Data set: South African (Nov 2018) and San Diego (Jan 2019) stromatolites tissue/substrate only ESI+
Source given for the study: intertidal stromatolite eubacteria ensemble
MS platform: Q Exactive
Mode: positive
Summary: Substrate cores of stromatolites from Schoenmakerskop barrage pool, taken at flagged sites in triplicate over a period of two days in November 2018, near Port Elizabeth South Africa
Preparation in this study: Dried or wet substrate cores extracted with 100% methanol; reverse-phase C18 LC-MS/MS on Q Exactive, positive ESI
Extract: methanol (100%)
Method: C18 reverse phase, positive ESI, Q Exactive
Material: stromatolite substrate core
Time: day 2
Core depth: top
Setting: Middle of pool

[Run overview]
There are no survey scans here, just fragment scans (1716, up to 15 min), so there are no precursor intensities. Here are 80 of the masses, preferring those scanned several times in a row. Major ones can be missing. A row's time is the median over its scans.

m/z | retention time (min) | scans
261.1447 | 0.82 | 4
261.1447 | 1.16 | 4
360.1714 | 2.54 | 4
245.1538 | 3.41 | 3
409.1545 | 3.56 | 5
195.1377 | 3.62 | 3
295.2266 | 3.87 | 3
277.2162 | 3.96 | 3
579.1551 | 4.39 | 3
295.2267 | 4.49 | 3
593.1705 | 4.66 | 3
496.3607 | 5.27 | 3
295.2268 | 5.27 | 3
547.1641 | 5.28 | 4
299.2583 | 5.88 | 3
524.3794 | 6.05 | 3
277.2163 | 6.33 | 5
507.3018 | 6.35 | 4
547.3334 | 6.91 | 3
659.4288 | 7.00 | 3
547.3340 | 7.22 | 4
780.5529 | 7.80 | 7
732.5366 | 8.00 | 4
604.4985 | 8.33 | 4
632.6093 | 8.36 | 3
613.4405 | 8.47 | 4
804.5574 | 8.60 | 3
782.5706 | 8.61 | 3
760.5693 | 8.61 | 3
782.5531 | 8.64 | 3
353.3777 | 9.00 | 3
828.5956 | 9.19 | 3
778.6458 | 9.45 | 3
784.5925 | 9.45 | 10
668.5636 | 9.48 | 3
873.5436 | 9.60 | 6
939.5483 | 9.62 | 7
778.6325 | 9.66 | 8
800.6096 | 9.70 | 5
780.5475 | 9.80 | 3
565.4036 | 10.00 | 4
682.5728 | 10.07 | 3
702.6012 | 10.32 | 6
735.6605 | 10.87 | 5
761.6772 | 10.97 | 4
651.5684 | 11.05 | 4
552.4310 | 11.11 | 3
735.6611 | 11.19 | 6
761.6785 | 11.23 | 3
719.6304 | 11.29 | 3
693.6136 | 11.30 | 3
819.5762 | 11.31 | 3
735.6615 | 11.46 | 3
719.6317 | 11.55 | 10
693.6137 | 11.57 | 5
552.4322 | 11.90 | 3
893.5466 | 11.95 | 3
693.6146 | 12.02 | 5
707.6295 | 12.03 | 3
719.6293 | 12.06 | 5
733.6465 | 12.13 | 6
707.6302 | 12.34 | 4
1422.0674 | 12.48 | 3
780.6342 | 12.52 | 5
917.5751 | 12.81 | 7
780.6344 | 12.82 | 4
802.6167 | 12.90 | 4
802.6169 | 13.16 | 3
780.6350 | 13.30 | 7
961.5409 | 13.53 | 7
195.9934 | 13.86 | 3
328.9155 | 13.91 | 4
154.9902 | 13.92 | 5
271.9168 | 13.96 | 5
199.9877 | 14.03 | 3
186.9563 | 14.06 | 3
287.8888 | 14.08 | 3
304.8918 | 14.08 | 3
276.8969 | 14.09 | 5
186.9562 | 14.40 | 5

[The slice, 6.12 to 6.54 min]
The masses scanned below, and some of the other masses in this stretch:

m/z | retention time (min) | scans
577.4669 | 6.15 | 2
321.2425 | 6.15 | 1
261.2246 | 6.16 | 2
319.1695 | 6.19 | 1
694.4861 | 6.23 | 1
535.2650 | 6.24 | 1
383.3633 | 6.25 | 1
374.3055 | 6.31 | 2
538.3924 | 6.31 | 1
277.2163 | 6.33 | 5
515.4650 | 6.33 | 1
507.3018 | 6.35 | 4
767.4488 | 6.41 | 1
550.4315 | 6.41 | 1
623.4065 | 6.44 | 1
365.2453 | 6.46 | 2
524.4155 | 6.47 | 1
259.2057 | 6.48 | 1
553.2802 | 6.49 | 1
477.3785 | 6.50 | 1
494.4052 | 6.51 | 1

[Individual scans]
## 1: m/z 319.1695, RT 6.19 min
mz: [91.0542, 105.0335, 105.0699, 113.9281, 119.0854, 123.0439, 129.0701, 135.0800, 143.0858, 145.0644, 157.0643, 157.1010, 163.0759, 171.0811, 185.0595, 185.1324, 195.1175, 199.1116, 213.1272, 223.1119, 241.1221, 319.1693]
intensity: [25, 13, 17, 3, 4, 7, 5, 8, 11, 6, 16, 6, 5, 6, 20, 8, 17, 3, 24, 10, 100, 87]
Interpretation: Composition C22H23O2+; not identified further. (p = 0.99).
Peak assignments:
- 91.0542 C7H7+
- 105.0335 C7H5O+
- 105.0699 C8H9+
- 123.0439 C7H7O2+
- 129.0701 C10H9+
- 135.0800 C9H11O+
- 143.0858 C11H11+
- 145.0644 C10H9O+
- 157.0643 C11H9O+
- 157.1010 C12H13+
- 163.0759 C10H11O2+
- 171.0811 C12H11O+
- 185.0595 C12H9O2+
- 185.1324 C14H17+
- 195.1175 C15H15+
- 213.1272 C15H17O+
- 223.1119 C16H15O+
- 241.1221 C16H17O2+
- 319.1693 precursor

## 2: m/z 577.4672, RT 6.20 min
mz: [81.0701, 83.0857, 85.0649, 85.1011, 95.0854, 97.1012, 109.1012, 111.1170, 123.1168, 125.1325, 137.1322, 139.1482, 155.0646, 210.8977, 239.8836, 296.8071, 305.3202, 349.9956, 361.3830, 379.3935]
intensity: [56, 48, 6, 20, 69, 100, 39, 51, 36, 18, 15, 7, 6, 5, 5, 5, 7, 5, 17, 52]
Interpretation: Likely CC(O)CCCCCCCCCCCCCCCCCCCCCC(O)CCOC1OC(CO)C(O)C(O)C1O or a close isomer (C32H64O8, [M+H]+). (p = 0.77). Likely class: Fatty Acyls.
Peak assignments:
- 81.0701 C6H9+
- 83.0857 C6H11+
- 85.0649 C5H9O+
- 85.1011 C6H13+
- 95.0854 C7H11+
- 97.1012 C7H13+
- 109.1012 C8H13+
- 111.1170 C8H15+
- 123.1168 C9H15+
- 125.1325 C9H17+
- 137.1322 C10H17+
- 139.1482 C10H19+
- 305.3202 C22H41+
- 379.3935 C26H51O+

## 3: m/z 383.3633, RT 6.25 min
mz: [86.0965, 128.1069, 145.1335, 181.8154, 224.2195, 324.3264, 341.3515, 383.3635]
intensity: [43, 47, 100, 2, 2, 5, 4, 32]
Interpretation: Ion C23H47N2O2+, likely [M+H]+ of C23H46N2O2; structure open. (p = 0.99).
Peak assignments:
- 86.0965 C5H12N+
- 128.1069 C7H14NO+
- 145.1335 C7H17N2O+
- 324.3264 C21H42NO+
- 341.3515 C21H45N2O+
- 383.3635 precursor
Candidates for C23H46N2O2 [M+H]+, with the chance of each:
- CCCCCCCCCCCCCCCC(=O)NCCCCCNC(C)=O (in silico), p=0.19
- something else, p=0.81

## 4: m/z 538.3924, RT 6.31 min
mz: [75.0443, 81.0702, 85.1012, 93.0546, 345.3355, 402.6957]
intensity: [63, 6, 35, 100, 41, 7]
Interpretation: Ion C27H56NO9+, likely [M+NH4]+ of C27H52O9; structure open. (p = 0.99). Likely class: Organooxygen compounds.
Peak assignments:
- 75.0443 C3H7O2+
- 81.0702 C6H9+
- 85.1012 C6H13+
- 93.0546 C3H9O3+
- 345.3355 C21H45O3+
Candidates for C27H52O9 [M+NH4]+, with the chance of each:
- CCCCCCCCCCCCCCCCCCOCC(O)COC1OC(C(=O)O)C(O)C(O)C1O (in silico), p=0.14
- CCCCCCCCCCCCCCCCCCOCC(CO)OC1OC(C(=O)O)C(O)C(O)C1O (in silico), p=0.03
- something else, p=0.83

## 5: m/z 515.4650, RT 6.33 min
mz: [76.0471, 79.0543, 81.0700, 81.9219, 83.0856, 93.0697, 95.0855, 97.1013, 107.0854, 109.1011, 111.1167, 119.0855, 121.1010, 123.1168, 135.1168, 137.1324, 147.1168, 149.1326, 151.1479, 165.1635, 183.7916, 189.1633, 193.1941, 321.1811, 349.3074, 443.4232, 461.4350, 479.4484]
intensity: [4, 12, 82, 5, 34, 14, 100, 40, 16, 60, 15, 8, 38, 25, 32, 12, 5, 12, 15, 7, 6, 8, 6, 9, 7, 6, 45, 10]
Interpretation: Ion C31H63O5+, likely [M+H]+ of C31H62O5; structure open. (p = 0.96).
Peak assignments:
- 79.0543 C6H7+
- 81.0700 C6H9+
- 83.0856 C6H11+
- 93.0697 C7H9+
- 95.0855 C7H11+
- 97.1013 C7H13+
- 107.0854 C8H11+
- 109.1011 C8H13+
- 111.1167 C8H15+
- 119.0855 C9H11+
- 121.1010 C9H13+
- 123.1168 C9H15+
- 135.1168 C10H15+
- 137.1324 C10H17+
- 147.1168 C11H15+
- 149.1326 C11H17+
- 151.1479 C11H19+
- 165.1635 C12H21+
- 189.1633 C14H21+
- 193.1941 C14H25+
- 443.4232 C31H55O+
- 461.4350 C31H57O2+
Candidates for C31H62O5 [M+H]+, with the chance of each:
- 2-[2,2,3,3-tetrakis(2-hydroxyethyl)cyclohenicosyl]ethanol, OCCC1CCCCCCCCCCCCCCCCCCC(CCO)(CCO)C1(CCO)CCO, p=0.13
- [2,2,3,3-tetrakis(hydroxymethyl)cyclohexacosyl]methanol, OCC1CCCCCCCCCCCCCCCCCCCCCCCC(CO)(CO)C1(CO)CO, p=0.06
- something else, p=0.81

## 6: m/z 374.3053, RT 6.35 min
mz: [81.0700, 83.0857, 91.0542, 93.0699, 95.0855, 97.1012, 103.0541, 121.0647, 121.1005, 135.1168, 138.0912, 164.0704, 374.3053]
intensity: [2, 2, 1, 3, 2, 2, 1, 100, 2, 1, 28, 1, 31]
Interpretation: Composition C24H40NO2+; not identified further. (p = 1.00). Likely class: Phenols.
Peak assignments:
- 121.0647 C8H9O+
- 138.0912 C8H12NO+
- 374.3053 precursor

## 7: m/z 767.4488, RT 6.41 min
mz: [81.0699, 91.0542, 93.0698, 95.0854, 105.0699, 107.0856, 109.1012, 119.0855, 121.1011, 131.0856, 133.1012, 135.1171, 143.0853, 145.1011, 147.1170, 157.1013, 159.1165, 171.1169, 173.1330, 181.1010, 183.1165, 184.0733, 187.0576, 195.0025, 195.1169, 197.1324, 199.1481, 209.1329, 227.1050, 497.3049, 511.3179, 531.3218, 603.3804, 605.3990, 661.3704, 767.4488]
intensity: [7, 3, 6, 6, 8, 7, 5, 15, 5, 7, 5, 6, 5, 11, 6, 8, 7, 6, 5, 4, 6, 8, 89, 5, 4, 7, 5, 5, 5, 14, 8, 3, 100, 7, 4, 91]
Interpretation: Ion C46H64NaO8+, likely [M+Na]+ of C46H64O8; structure open. (p = 0.85). Likely class: Prenol lipids.
Peak assignments:
- 81.0699 C6H9+
- 93.0698 C7H9+
- 95.0854 C7H11+
- 105.0699 C8H9+
- 107.0856 C8H11+
- 109.1012 C8H13+
- 119.0855 C9H11+
- 121.1011 C9H13+
- 131.0856 C10H11+
- 133.1012 C10H13+
- 135.1171 C10H15+
- 143.0853 C11H11+
- 145.1011 C11H13+
- 147.1170 C11H15+
- 157.1013 C12H13+
- 159.1165 C12H15+
- 171.1169 C13H15+
- 173.1330 C13H17+
- 183.1165 C14H15+
- 187.0576 C6H12NaO5+
- 197.1324 C15H17+
- 199.1481 C15H19+
- 209.1329 C16H17+
- 227.1050 C13H16NaO2+
- 497.3049 C34H41O3+
- 511.3179 C33H44NaO3+
- 603.3804 C40H52NaO3+
- 605.3990 C42H53O3+
- 767.4488 precursor

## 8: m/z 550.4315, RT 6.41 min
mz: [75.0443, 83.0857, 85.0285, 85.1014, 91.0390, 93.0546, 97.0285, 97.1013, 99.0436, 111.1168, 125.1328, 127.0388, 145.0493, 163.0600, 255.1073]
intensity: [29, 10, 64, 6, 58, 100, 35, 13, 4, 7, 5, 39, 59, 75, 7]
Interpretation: Ion C29H60NO8+, likely [M+NH4]+ of C29H56O8; structure open. (p = 0.88).
Peak assignments:
- 75.0443 C3H7O2+
- 83.0857 C6H11+
- 85.0285 C4H5O2+
- 85.1014 C6H13+
- 91.0390 C3H7O3+
- 93.0546 C3H9O3+
- 97.0285 C5H5O2+
- 97.1013 C7H13+
- 99.0436 C5H7O2+
- 111.1168 C8H15+
- 125.1328 C9H17+
- 127.0388 C6H7O3+
- 145.0493 C6H9O4+
- 163.0600 C6H11O5+
- 255.1073 C9H19O8+
Candidates for C29H56O8 [M+NH4]+, with the chance of each:
- CC(=CCOCC(O)COC1OC(CO)C(O)C(O)C1O)CCCC(C)CCCC(C)CCCC(C)C (in silico), p=0.16
- CC(=CCOCC(CO)OC1OC(CO)C(O)C(O)C1O)CCCC(C)CCCC(C)CCCC(C)C (in silico), p=0.04
- something else, p=0.80

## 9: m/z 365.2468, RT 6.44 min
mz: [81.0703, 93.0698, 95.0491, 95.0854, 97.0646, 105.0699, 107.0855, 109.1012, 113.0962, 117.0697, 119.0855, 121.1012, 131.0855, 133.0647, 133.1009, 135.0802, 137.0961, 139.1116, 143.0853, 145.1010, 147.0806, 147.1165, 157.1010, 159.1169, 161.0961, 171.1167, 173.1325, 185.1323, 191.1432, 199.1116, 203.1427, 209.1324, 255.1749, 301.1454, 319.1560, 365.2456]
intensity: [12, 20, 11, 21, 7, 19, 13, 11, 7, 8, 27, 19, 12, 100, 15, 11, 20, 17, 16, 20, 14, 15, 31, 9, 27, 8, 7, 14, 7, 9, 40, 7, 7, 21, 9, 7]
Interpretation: Ion C25H33O2+, likely [M+H]+ of C25H32O2; structure open. (p = 0.99).
Peak assignments:
- 81.0703 C6H9+
- 93.0698 C7H9+
- 95.0491 C6H7O+
- 95.0854 C7H11+
- 97.0646 C6H9O+
- 105.0699 C8H9+
- 107.0855 C8H11+
- 109.1012 C8H13+
- 113.0962 C7H13O+
- 117.0697 C9H9+
- 119.0855 C9H11+
- 121.1012 C9H13+
- 131.0855 C10H11+
- 133.0647 C9H9O+
- 133.1009 C10H13+
- 135.0802 C9H11O+
- 137.0961 C9H13O+
- 139.1116 C9H15O+
- 143.0853 C11H11+
- 145.1010 C11H13+
- 147.0806 C10H11O+
- 147.1165 C11H15+
- 157.1010 C12H13+
- 159.1169 C12H15+
- 161.0961 C11H13O+
- 171.1167 C13H15+
- 173.1325 C13H17+
- 185.1323 C14H17+
- 191.1432 C13H19O+
- 199.1116 C14H15O+
- 203.1427 C14H19O+
- 209.1324 C16H17+
- 255.1749 C18H23O+
- 365.2456 precursor
Candidates for C25H32O2 [M+H]+, with the chance of each:
- CC(C=O)=CC=CC=C(C)C=CC=C(C)C=CC1=C(C)C(=O)CCC1(C)C (in silico), p=0.09
- CC(C=CC1=C(O)CCCC1(C)C)=CC=CC(C)=Cc1ccc(O)c(C)c1, p=0.04
- something else, p=0.87

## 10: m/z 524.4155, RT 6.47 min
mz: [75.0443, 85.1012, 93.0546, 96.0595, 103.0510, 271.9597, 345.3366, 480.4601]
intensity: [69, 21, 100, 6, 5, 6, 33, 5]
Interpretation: Tentative formulas, best first: C27H58NO8+, score 0.77. Under C27H58NO8+: assigned product ions: 345.3366 C21H45O3+, 93.0546 C3H9O3+, 85.1012 C6H13+, 75.0443 C3H7O2+.

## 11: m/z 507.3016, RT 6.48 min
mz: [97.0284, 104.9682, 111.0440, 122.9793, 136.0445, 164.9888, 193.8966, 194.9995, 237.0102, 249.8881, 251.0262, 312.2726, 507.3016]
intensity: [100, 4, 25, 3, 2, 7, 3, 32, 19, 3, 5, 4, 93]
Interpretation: By mass alone: 111.0440 C6H7O2+, 97.0284 C5H5O2+.

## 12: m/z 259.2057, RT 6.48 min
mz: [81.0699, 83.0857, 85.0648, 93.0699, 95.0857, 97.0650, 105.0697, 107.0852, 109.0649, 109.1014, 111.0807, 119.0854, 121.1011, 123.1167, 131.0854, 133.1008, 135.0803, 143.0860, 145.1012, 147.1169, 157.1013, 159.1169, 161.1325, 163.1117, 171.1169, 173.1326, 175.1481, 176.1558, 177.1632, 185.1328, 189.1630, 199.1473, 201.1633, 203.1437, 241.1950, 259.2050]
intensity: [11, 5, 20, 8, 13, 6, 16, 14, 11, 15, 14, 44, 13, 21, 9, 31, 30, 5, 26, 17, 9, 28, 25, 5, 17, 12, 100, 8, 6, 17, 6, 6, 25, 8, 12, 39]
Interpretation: Composition C18H27O+; not identified further. (p = 1.00). Likely class: Prenol lipids.
Peak assignments:
- 81.0699 C6H9+
- 83.0857 C6H11+
- 85.0648 C5H9O+
- 93.0699 C7H9+
- 95.0857 C7H11+
- 97.0650 C6H9O+
- 105.0697 C8H9+
- 107.0852 C8H11+
- 109.0649 C7H9O+
- 109.1014 C8H13+
- 111.0807 C7H11O+
- 119.0854 C9H11+
- 121.1011 C9H13+
- 123.1167 C9H15+
- 131.0854 C10H11+
- 133.1008 C10H13+
- 135.0803 C9H11O+
- 143.0860 C11H11+
- 145.1012 C11H13+
- 147.1169 C11H15+
- 157.1013 C12H13+
- 159.1169 C12H15+
- 161.1325 C12H17+
- 163.1117 C11H15O+
- 171.1169 C13H15+
- 173.1326 C13H17+
- 175.1481 C13H19+
- 177.1632 C13H21+
- 185.1328 C14H17+
- 189.1630 C14H21+
- 199.1473 C15H19+
- 201.1633 C15H21+
- 203.1437 C14H19O+
- 241.1950 C18H25+
- 259.2050 precursor

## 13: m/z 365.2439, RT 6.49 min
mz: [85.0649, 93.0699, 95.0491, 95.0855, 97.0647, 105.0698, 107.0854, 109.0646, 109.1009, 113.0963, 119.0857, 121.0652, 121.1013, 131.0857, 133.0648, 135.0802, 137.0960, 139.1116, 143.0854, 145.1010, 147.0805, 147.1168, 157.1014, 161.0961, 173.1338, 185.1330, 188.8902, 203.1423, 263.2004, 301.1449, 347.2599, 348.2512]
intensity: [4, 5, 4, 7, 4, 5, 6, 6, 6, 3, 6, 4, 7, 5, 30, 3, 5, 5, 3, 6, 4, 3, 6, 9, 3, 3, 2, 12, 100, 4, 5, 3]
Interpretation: By mass alone: 157.1014 C12H13+, 145.1010 C11H13+, 139.1116 C9H15O+, 137.0960 C9H13O+, 131.0857 C10H11+, 121.1013 C9H13+, 119.0857 C9H11+, 109.1009 C8H13+, 109.0646 C7H9O+, 107.0854 C8H11+, 95.0855 C7H11+, 93.0699 C7H9+.

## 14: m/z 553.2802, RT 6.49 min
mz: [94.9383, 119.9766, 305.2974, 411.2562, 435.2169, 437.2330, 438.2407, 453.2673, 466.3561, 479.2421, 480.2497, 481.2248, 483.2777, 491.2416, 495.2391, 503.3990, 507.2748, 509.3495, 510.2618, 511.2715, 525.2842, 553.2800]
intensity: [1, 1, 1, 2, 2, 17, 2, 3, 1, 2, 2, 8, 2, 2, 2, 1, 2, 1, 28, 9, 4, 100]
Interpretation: Ion formula probably C33H37N4O4+. (p = 0.61).
Peak assignments:
- 435.2169 C28H27N4O+
- 437.2330 C28H29N4O+
- 453.2673 C31H35NO2+•
- 479.2421 C30H31N4O2+
- 495.2391 C30H31N4O3+
- 507.2748 C32H35N4O2+
- 525.2842 C32H37N4O3+
- 553.2800 precursor
Candidates for C33H36N4O4 [M+H]+, with the chance of each:
- CCC1c2cc3[nH]c4c(c5nc(cc6[nH]c(cc(n2)C1C)c(C(C)=O)c6C)C(C)C5CCC(=O)O)CC(=O)c4c3C, p=0.34
- CCc1c(C)c2[nH]c1=Cc1[nH]c3c(c1C)C(=O)C(C)C3=C1NC(=Cc3[nH]c(c(C=O)c3C)C=2)C(C)C1CCC(=O)O, p=0.10
- something else, p=0.56

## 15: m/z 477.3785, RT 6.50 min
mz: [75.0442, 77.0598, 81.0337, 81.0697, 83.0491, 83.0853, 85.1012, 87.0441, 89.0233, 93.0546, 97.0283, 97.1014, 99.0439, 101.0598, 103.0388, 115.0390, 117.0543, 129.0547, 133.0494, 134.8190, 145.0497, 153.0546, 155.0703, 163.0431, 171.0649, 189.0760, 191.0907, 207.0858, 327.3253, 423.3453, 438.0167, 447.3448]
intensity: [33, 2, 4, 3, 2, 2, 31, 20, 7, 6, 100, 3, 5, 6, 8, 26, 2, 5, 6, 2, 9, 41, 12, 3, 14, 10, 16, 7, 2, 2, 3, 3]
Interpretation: Ion C26H53O7+, likely [M+H]+ of C26H52O7; structure open. (p = 0.97). Likely class: Glycerolipids.
Peak assignments:
- 75.0442 C3H7O2+
- 85.1012 C6H13+
- 87.0441 C4H7O2+
- 89.0233 C3H5O3+
- 93.0546 C3H9O3+
- 97.0283 C5H5O2+
- 99.0439 C5H7O2+
- 101.0598 C5H9O2+
- 103.0388 C4H7O3+
- 115.0390 C5H7O3+
- 129.0547 C6H9O3+
- 133.0494 C5H9O4+
- 145.0497 C6H9O4+
- 153.0546 C8H9O3+
- 155.0703 C8H11O3+
- 171.0649 C8H11O4+
- 189.0760 C8H13O5+
- 191.0907 C8H15O5+
- 207.0858 C8H15O6+
Candidates for C26H52O7 [M+H]+, with the chance of each:
- CCCCCCCCCCCCCCCCCCOCC(O)COC1C(O)C(O)C(O)C1O (in silico), p=0.13
- CCCCCCCCCCCCCCCCCCOCC(CO)OC1OCC(O)C(O)C1O, p=0.04
- 2-(2-hydroxy-3-octadecoxypropoxy)oxane-3,4,5-triol, CCCCCCCCCCCCCCCCCCOCC(O)COC1OCC(O)C(O)C1O, p=0.03
- CC(C)CCCCCCCCCCCCCCCOCC(O)COC1C(O)C(O)C(O)C1O (in silico), p=0.03
- something else, p=0.77

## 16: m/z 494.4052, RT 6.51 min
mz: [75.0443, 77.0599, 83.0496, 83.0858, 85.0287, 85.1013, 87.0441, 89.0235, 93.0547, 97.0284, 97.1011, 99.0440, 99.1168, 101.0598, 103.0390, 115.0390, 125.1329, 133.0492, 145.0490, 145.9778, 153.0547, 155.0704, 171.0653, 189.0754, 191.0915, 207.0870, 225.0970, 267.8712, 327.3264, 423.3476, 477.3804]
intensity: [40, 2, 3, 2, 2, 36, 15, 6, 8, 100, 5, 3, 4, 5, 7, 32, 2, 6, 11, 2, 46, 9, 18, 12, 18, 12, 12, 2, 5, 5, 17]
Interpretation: Appears at about the same time as scan 15, and together they fit one molecule, C26H52O7, as [M+H]+ there and [M+NH4]+ here. So this ion is probably C26H56NO7+.
Peak assignments:
- 75.0443 C3H7O2+
- 85.1013 C6H13+
- 87.0441 C4H7O2+
- 89.0235 C3H5O3+
- 93.0547 C3H9O3+
- 97.0284 C5H5O2+
- 97.1011 C7H13+
- 99.1168 C7H15+
- 101.0598 C5H9O2+
- 103.0390 C4H7O3+
- 115.0390 C5H7O3+
- 133.0492 C5H9O4+
- 145.0490 C6H9O4+
- 153.0547 C8H9O3+
- 155.0704 C8H11O3+
- 171.0653 C8H11O4+
- 189.0754 C8H13O5+
- 191.0915 C8H15O5+
- 207.0870 C8H15O6+
- 225.0970 C8H17O7+
- 327.3264 C21H43O2+
- 423.3476 C26H47O4+
- 477.3804 C26H53O7+
Candidates for C26H52O7 [M+NH4]+, with the chance of each:
- CCCCCCCCCCCCCCCCCCOCC(O)COC1C(O)C(O)C(O)C1O (in silico), p=0.11
- CC(C)CCCCCCCCCCCCCCCOCC(O)COC1C(O)C(O)C(O)C1O (in silico), p=0.03
- something else, p=0.86

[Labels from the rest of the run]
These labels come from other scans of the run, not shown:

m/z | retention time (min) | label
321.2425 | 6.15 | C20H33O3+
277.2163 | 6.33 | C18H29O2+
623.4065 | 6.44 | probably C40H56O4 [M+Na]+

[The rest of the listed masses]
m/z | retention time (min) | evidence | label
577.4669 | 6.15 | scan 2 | likely CC(O)CCCCCCCCCCCCCCCCCCCCCC(O)CCOC1OC(CO)C(O)C(O)C1O or an isomer, C32H64O8 [M+H]+
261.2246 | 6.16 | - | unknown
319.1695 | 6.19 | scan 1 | C22H23O2+
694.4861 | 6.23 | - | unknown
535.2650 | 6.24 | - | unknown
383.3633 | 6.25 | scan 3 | probably C23H46N2O2 [M+H]+
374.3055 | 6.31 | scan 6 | C24H40NO2+
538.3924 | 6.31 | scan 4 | probably C27H52O9 [M+NH4]+
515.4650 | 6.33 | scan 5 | probably C31H62O5 [M+H]+
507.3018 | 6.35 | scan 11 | unknown
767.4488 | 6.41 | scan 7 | probably C46H64O8 [M+Na]+
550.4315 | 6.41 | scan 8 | probably C29H56O8 [M+NH4]+
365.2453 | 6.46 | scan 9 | probably C25H32O2 [M+H]+
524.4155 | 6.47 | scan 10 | unknown
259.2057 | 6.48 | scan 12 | C18H27O+
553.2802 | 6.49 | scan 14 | tentatively C33H37N4O4+
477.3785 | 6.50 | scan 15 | probably C26H52O7 [M+H]+
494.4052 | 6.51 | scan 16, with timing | probably [M+NH4]+ of the molecule that gives 477.3785 (C26H52O7)

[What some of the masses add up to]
- At 6.50 min, 2 masses probably come from one molecule, C26H52O7: 477.3785 [M+H]+ and 494.4052 [M+NH4]+.